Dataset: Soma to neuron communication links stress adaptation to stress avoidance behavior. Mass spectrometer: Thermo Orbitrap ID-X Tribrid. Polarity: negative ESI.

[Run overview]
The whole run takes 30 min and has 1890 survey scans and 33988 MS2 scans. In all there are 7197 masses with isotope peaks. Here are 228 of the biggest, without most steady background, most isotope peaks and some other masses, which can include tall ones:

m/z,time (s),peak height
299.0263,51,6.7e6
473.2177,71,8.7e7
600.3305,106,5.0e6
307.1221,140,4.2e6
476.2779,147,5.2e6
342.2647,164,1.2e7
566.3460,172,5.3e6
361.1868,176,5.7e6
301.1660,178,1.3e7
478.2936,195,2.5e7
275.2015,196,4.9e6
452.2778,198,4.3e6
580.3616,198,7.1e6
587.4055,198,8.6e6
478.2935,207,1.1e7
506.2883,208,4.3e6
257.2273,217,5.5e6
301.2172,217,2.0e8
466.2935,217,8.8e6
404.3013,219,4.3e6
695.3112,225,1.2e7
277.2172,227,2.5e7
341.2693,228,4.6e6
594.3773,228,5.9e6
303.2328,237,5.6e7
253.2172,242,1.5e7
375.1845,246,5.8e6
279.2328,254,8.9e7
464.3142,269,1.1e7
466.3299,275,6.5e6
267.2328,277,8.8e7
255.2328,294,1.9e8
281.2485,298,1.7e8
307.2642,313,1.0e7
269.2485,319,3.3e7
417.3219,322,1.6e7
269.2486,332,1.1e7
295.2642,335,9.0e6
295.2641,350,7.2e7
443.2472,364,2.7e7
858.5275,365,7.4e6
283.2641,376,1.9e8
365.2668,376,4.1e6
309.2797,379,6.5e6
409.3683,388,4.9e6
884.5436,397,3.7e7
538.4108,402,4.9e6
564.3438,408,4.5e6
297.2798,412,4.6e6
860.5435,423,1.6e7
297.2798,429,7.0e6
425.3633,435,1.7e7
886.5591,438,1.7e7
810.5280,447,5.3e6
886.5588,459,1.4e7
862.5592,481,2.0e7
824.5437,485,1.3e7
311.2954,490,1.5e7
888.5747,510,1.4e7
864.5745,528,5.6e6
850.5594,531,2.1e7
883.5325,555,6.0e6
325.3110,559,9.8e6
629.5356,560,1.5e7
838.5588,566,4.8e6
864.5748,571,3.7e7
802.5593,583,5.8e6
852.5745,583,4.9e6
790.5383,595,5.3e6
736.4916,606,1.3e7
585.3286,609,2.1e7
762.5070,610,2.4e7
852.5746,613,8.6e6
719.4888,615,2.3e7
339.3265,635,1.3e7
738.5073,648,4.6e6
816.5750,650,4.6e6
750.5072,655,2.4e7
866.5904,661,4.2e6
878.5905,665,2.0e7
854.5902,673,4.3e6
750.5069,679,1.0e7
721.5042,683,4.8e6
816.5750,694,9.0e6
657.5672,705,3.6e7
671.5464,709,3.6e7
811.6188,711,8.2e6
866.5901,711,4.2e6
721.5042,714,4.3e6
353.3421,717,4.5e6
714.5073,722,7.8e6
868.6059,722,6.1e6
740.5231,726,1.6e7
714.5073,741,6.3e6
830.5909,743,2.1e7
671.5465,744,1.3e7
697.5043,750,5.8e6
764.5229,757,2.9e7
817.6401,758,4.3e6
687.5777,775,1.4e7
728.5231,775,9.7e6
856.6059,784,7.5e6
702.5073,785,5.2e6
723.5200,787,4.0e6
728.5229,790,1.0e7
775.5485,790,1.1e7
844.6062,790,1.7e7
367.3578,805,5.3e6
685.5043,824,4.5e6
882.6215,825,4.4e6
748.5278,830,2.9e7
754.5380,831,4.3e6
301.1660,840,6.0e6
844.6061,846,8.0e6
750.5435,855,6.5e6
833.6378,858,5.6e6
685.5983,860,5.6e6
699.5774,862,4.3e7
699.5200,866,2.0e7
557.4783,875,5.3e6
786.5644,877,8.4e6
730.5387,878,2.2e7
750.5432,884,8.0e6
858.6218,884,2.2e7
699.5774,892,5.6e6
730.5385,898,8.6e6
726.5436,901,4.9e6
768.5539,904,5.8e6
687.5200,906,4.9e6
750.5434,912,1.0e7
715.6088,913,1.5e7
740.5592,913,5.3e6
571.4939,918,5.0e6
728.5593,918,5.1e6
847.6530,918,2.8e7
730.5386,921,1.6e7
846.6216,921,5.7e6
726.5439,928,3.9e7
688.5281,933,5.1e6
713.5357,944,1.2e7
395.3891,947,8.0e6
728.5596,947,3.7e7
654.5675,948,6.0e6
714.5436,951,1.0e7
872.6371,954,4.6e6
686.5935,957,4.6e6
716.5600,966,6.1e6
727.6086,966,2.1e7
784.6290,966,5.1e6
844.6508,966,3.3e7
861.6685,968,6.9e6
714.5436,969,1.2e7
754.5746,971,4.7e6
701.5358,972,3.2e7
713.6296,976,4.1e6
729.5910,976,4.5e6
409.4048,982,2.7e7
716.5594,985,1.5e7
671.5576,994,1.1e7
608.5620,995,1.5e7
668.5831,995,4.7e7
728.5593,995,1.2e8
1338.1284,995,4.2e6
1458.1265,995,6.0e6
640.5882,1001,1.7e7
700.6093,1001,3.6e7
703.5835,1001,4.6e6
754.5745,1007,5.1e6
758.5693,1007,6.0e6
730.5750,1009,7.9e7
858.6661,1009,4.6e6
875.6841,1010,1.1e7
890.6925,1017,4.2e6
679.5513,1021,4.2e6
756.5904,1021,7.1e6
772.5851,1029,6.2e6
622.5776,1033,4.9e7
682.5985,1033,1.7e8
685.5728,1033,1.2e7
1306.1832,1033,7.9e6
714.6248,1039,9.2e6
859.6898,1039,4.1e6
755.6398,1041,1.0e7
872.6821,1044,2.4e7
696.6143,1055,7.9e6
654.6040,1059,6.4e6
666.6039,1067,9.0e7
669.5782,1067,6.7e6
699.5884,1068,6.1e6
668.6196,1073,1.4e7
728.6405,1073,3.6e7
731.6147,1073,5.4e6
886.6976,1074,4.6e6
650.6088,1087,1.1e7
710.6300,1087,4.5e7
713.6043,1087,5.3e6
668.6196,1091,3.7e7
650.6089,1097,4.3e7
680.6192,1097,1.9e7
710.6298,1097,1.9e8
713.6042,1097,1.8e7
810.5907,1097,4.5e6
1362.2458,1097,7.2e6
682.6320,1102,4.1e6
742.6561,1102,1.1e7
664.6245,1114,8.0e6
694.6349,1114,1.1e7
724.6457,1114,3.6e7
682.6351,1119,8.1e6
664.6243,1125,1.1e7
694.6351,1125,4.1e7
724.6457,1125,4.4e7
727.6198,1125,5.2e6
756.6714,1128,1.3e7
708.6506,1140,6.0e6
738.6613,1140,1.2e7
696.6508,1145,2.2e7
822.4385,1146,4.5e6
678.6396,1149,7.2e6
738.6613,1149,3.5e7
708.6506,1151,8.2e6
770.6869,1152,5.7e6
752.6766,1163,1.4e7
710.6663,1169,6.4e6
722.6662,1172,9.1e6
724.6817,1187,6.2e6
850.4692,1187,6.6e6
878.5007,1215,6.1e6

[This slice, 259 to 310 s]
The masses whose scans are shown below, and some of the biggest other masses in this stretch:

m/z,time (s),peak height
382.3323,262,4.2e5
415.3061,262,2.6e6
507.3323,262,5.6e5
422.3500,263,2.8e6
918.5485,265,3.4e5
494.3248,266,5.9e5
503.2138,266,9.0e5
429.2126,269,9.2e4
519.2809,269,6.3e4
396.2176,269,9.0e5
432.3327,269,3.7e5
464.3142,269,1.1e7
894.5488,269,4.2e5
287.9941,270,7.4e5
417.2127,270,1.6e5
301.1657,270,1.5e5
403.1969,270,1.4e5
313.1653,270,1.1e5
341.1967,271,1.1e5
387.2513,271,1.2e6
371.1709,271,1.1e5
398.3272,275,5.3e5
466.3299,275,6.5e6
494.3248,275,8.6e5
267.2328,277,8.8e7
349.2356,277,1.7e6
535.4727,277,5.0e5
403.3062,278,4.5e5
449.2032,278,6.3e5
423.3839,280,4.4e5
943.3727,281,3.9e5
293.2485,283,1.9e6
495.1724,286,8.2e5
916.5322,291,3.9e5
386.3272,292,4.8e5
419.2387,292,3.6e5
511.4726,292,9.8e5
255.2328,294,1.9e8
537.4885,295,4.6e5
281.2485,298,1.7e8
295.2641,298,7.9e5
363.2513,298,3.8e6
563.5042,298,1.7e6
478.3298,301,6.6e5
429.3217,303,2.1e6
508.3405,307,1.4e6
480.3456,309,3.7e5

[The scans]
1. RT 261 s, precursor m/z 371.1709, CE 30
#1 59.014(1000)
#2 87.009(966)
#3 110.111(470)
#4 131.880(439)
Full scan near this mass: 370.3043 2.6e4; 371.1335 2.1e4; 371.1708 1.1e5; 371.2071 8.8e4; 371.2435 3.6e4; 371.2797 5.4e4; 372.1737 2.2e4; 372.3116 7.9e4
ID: Ion formula probably C18H27O8-. (p = 0.53) The spectrum may be mixed.
Assigned peaks:
- 59.014 C2H3O2-
- 87.009 C3H3O3-

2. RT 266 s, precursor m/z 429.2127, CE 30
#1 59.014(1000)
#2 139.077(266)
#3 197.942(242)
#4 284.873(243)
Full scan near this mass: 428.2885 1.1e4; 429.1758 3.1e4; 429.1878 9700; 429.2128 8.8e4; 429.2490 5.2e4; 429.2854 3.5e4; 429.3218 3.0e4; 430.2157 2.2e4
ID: The ion is C21H33O9-. This scan alone may not settle the call. (p = 0.97) The spectrum may be mixed.
Assigned peaks:
- 59.014 C2H3O2-
- 139.077 C8H11O2-

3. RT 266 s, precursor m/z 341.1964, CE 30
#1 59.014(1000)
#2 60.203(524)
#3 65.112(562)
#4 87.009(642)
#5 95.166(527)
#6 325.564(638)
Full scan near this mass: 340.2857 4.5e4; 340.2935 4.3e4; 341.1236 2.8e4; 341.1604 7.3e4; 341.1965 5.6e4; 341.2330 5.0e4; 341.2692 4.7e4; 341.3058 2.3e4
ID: The ion is C18H29O6-. The spectrum may be mixed.

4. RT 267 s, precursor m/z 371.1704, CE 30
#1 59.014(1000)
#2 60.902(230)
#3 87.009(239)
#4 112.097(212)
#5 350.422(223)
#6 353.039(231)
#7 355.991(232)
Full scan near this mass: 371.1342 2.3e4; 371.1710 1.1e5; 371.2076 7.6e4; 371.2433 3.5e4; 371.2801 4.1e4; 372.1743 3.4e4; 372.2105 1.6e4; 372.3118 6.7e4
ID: The ion is C18H27O8-. This scan alone may not settle the call. (p = 0.96) The spectrum may be mixed.
Assigned peaks:
- 59.014 C2H3O2-
- 87.009 C3H3O3-

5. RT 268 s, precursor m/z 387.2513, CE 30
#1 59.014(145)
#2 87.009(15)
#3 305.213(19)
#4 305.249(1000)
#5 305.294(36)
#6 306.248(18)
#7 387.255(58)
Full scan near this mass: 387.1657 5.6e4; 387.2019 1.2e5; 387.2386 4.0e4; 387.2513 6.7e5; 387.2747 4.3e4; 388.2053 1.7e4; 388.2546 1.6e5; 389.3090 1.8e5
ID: Ion formula probably C24H35O4-. (p = 0.71).
Assigned peaks:
- 59.014 C2H3O2-
- 305.249 C20H33O2-
- 387.255 precursor

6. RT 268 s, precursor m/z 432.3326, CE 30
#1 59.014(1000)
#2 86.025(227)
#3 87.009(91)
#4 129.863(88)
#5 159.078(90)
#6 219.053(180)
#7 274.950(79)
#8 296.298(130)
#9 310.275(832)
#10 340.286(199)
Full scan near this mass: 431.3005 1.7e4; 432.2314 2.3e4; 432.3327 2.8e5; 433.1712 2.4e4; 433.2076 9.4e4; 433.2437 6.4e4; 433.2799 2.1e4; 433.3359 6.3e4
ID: Ion formula probably C23H46NO6-. This scan alone may not settle the call. (p = 0.71).
Assigned peaks:
- 59.014 C2H3O2-
- 86.025 C3H4NO2-
- 87.009 C3H3O3-
- 310.275 C19H36NO2-
- 340.286 C20H38NO3-

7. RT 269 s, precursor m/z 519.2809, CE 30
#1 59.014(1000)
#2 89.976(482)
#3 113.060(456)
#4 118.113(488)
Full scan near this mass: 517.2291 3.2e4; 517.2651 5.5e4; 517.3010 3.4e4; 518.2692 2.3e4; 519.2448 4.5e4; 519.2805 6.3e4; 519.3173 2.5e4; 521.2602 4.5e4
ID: Ion formula probably C25H43O11-. This ion alone may not settle the call. (p = 0.60) The spectrum may be mixed.
Assigned peaks:
- 59.014 C2H3O2-
- 113.060 C6H9O2-

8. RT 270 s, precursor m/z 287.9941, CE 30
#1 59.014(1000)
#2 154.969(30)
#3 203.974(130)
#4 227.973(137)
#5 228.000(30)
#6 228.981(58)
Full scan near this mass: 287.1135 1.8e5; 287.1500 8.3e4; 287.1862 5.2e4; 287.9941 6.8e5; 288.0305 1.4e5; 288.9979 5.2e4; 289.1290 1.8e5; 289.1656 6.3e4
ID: Ranked ion formulas (unconfirmed): C8H8N3O5P2-, score 0.69. If right, neutral C8H9N3O5P2, [M-H]-. If C8H8N3O5P2-: fragments: 227.973 C6H4N3O3P2-, 59.014 C2H3O2-. Neutral losses: C2H4O2 to 227.973.

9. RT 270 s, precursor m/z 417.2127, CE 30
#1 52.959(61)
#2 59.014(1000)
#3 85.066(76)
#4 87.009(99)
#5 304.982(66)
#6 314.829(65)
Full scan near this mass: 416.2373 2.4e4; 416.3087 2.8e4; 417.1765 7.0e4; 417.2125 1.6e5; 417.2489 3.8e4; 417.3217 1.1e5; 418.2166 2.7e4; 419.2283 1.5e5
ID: Ion formula probably C20H33O9-. (p = 0.65) The spectrum may be mixed.
Assigned peaks:
- 59.014 C2H3O2-
- 85.066 C5H9O-
- 87.009 C3H3O3-

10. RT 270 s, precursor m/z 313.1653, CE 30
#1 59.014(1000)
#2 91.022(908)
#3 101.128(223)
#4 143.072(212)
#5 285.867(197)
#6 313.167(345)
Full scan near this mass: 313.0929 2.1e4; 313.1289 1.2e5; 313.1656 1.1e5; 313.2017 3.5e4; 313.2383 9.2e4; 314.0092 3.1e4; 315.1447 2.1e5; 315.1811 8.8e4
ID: Ion formula probably C16H25O6-. This scan alone may not settle the call. The spectrum may be mixed.

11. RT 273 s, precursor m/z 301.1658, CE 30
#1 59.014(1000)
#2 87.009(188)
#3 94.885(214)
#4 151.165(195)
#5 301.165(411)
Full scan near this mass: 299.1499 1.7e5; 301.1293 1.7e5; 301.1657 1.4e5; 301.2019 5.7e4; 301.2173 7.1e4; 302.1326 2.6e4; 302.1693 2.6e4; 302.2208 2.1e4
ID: Ion formula probably C15H25O6-. (p = 0.59) The spectrum may be mixed.
Assigned peaks:
- 59.014 C2H3O2-
- 87.009 C3H3O3-
- 301.165 precursor

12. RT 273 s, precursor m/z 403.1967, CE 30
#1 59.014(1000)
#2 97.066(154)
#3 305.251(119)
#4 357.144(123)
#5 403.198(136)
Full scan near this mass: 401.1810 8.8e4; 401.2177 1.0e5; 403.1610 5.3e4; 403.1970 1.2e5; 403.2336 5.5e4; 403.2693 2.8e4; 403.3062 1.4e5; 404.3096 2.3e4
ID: Ion formula probably C19H31O9-. (p = 0.54) The spectrum may be mixed.
Assigned peaks:
- 59.014 C2H3O2-
- 97.066 C6H9O-
- 403.198 precursor

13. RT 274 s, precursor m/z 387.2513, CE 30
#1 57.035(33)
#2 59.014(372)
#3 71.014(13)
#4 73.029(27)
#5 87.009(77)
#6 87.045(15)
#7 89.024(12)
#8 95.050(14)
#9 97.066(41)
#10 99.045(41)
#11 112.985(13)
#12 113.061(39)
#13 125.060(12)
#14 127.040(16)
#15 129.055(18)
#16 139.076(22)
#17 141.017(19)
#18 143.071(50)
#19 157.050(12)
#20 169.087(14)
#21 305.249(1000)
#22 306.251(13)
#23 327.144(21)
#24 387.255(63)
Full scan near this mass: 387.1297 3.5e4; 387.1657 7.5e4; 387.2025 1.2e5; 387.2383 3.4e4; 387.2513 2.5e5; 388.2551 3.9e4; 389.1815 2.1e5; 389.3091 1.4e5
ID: Ion formula probably C24H35O4-. (p = 0.71) The spectrum may be mixed.
Assigned peaks:
- 59.014 C2H3O2-
- 87.009 C3H3O3-
- 97.066 C6H9O-
- 99.045 C5H7O2-
- 143.071 C7H11O3-
- 305.249 C20H33O2-
- 387.255 precursor

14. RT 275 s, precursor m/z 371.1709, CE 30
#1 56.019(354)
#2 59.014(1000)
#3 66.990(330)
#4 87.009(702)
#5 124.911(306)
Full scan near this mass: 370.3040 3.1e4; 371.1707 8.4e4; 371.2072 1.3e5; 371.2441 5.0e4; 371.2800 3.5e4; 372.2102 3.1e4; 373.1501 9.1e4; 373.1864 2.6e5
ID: Ion formula probably C18H27O8-. (p = 0.85) The spectrum may be mixed.
Assigned peaks:
- 59.014 C2H3O2-
- 87.009 C3H3O3-

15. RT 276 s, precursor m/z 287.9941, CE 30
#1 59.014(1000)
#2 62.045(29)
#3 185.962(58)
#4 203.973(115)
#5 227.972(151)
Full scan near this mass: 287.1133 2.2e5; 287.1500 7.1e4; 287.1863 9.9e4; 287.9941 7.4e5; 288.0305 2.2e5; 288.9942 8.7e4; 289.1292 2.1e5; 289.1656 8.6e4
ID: Ranked ion formulas (unconfirmed): C8H8N3O5P2-, score 0.55. If right, neutral C8H9N3O5P2, [M-H]-. If C8H8N3O5P2-: fragments: 203.973 C4H4N3O3P2-, 59.014 C2H3O2-. Neutral losses: C2H4O2 to 227.972.

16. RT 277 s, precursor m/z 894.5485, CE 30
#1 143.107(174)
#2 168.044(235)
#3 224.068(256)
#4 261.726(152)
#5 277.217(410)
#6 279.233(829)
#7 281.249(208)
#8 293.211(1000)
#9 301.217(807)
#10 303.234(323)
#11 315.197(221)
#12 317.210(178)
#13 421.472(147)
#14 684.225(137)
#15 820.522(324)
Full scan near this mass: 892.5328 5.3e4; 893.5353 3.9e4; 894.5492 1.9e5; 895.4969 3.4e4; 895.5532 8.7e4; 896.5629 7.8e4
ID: The ion is C48H81NO12P-. This scan alone may not settle the call. (p = 0.94).
Assigned peaks:
- 143.107 C8H15O2-
- 224.068 C7H15NO5P-
- 277.217 C18H29O2-
- 279.233 C18H31O2-
- 281.249 C18H33O2-
- 301.217 C20H29O2-
- 315.197 C20H27O3-

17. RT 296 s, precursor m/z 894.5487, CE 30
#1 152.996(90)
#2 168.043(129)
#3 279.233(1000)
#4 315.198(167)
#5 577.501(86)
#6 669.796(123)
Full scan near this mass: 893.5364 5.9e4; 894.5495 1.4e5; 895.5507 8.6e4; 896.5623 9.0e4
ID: Likely formula C47H80NO10P ([M+HCOO]-, ion C48H81NO12P-). (p = 0.83).
Assigned peaks:
- 152.996 C3H6O5P-
- 168.043 C4H11NO4P-
- 279.233 C18H31O2-

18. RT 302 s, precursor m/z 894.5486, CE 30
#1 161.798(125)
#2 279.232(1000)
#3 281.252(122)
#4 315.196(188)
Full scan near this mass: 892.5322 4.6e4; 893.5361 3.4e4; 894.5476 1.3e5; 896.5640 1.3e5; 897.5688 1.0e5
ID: Likely formula C46H78NO10P ([M+CH3COO]-, ion C48H81NO12P-). (p = 0.72). Likely class: Glycerophospholipids.
Ranked candidates:
- CCCCCC=CCC=CCCCCCCCC(=O)OCC(COP(=O)([O-])OCC[N+](C)(C)C)OC(=O)CCCC=CCC1C=CC(=O)C1C=CC(O)CCCCC as [M+CH3COO]- (9%)
- CCCCCC=CCC=CCCCCCCCC(=O)OC(COC(=O)CCCC=CCC1C=CC(=O)C1C=CC(O)CCCCC)COP(=O)([O-])OCC[N+](C)(C)C as [M+CH3COO]- (6%)
- CCCCCC=CCC=CCCCCCCCCCCCC(=O)OC(COC(=O)CCCC=CCC1C=CC(=O)C1C=CC(O)CCCCC)COP(=O)(O)OCCN as [M+HCOO]- (5%)
- none of these (80%)
Assigned peaks:
- 279.232 C18H31O2-
- 315.196 C20H27O3-

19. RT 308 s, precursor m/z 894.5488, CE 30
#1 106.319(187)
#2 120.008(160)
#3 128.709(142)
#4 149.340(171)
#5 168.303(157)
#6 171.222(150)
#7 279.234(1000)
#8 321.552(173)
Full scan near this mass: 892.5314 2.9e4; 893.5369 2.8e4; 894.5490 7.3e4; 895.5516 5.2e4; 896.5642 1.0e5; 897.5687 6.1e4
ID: Ion formula probably C48H81NO12P-. This scan alone may not settle the call. (p = 0.71)

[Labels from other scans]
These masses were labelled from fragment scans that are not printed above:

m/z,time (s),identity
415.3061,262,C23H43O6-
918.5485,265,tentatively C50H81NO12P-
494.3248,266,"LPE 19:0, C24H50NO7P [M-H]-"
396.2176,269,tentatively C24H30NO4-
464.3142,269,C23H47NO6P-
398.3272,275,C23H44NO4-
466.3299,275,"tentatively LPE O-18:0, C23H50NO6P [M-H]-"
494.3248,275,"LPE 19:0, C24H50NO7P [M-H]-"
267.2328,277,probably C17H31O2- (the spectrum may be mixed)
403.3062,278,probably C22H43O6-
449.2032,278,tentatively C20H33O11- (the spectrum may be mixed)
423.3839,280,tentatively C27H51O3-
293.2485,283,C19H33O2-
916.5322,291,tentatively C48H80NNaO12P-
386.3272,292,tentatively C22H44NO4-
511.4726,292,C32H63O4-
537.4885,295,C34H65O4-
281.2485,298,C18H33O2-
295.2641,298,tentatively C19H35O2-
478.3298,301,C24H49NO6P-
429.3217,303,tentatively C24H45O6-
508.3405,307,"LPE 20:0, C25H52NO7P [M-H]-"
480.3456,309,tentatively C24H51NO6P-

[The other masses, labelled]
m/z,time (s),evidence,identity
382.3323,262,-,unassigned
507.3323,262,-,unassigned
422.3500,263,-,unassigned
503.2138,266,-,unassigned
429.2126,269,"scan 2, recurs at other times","probably C21H33O9- (the spectrum may be mixed) (perhaps background, or a peak's tail)"
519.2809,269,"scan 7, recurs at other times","tentatively C25H43O11- (the spectrum may be mixed) (perhaps background, or a peak's tail)"
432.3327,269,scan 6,tentatively C23H46NO6-
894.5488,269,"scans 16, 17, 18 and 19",probably C47H80NO10P [M+HCOO]-
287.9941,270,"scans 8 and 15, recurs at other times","unassigned (perhaps background, or a peak's tail)"
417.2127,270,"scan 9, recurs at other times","tentatively C20H33O9- (the spectrum may be mixed) (perhaps background, or a peak's tail)"
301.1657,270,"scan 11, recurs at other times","tentatively C15H25O6- (the spectrum may be mixed) (perhaps background, or a peak's tail)"
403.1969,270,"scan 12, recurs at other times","tentatively C19H31O9- (the spectrum may be mixed) (perhaps background, or a peak's tail)"
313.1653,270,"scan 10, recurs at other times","tentatively C16H25O6- (the spectrum may be mixed) (perhaps background, or a peak's tail)"
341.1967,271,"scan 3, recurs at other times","probably C18H29O6- (the spectrum may be mixed) (perhaps background, or a peak's tail)"
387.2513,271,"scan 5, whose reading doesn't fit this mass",unassigned
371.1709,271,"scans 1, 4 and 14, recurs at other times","tentatively C18H27O8- (the spectrum may be mixed) (perhaps background, or a peak's tail)"
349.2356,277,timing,probably [M-H+CH3COONa]- of the molecule that gives 267.2328 (C17H32O2)
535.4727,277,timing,probably [2M-H]- of the molecule that gives 267.2328 (C17H32O2)
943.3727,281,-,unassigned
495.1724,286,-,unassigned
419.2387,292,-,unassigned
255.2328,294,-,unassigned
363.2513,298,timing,probably [M-H+CH3COONa]- of the molecule that gives 281.2485 (C18H34O2)
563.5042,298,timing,probably [2M-H]- of the molecule that gives 281.2485 (C18H34O2)

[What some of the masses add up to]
- At 277 s, 3 masses probably come from one molecule, C17H32O2: 267.2328 [M-H]-, 349.2356 [M-H+CH3COONa]- and 535.4727 [2M-H]-.
- At 298 s, 3 masses probably come from one molecule, C18H34O2: 281.2485 [M-H]-, 363.2513 [M-H+CH3COONa]- and 563.5042 [2M-H]-.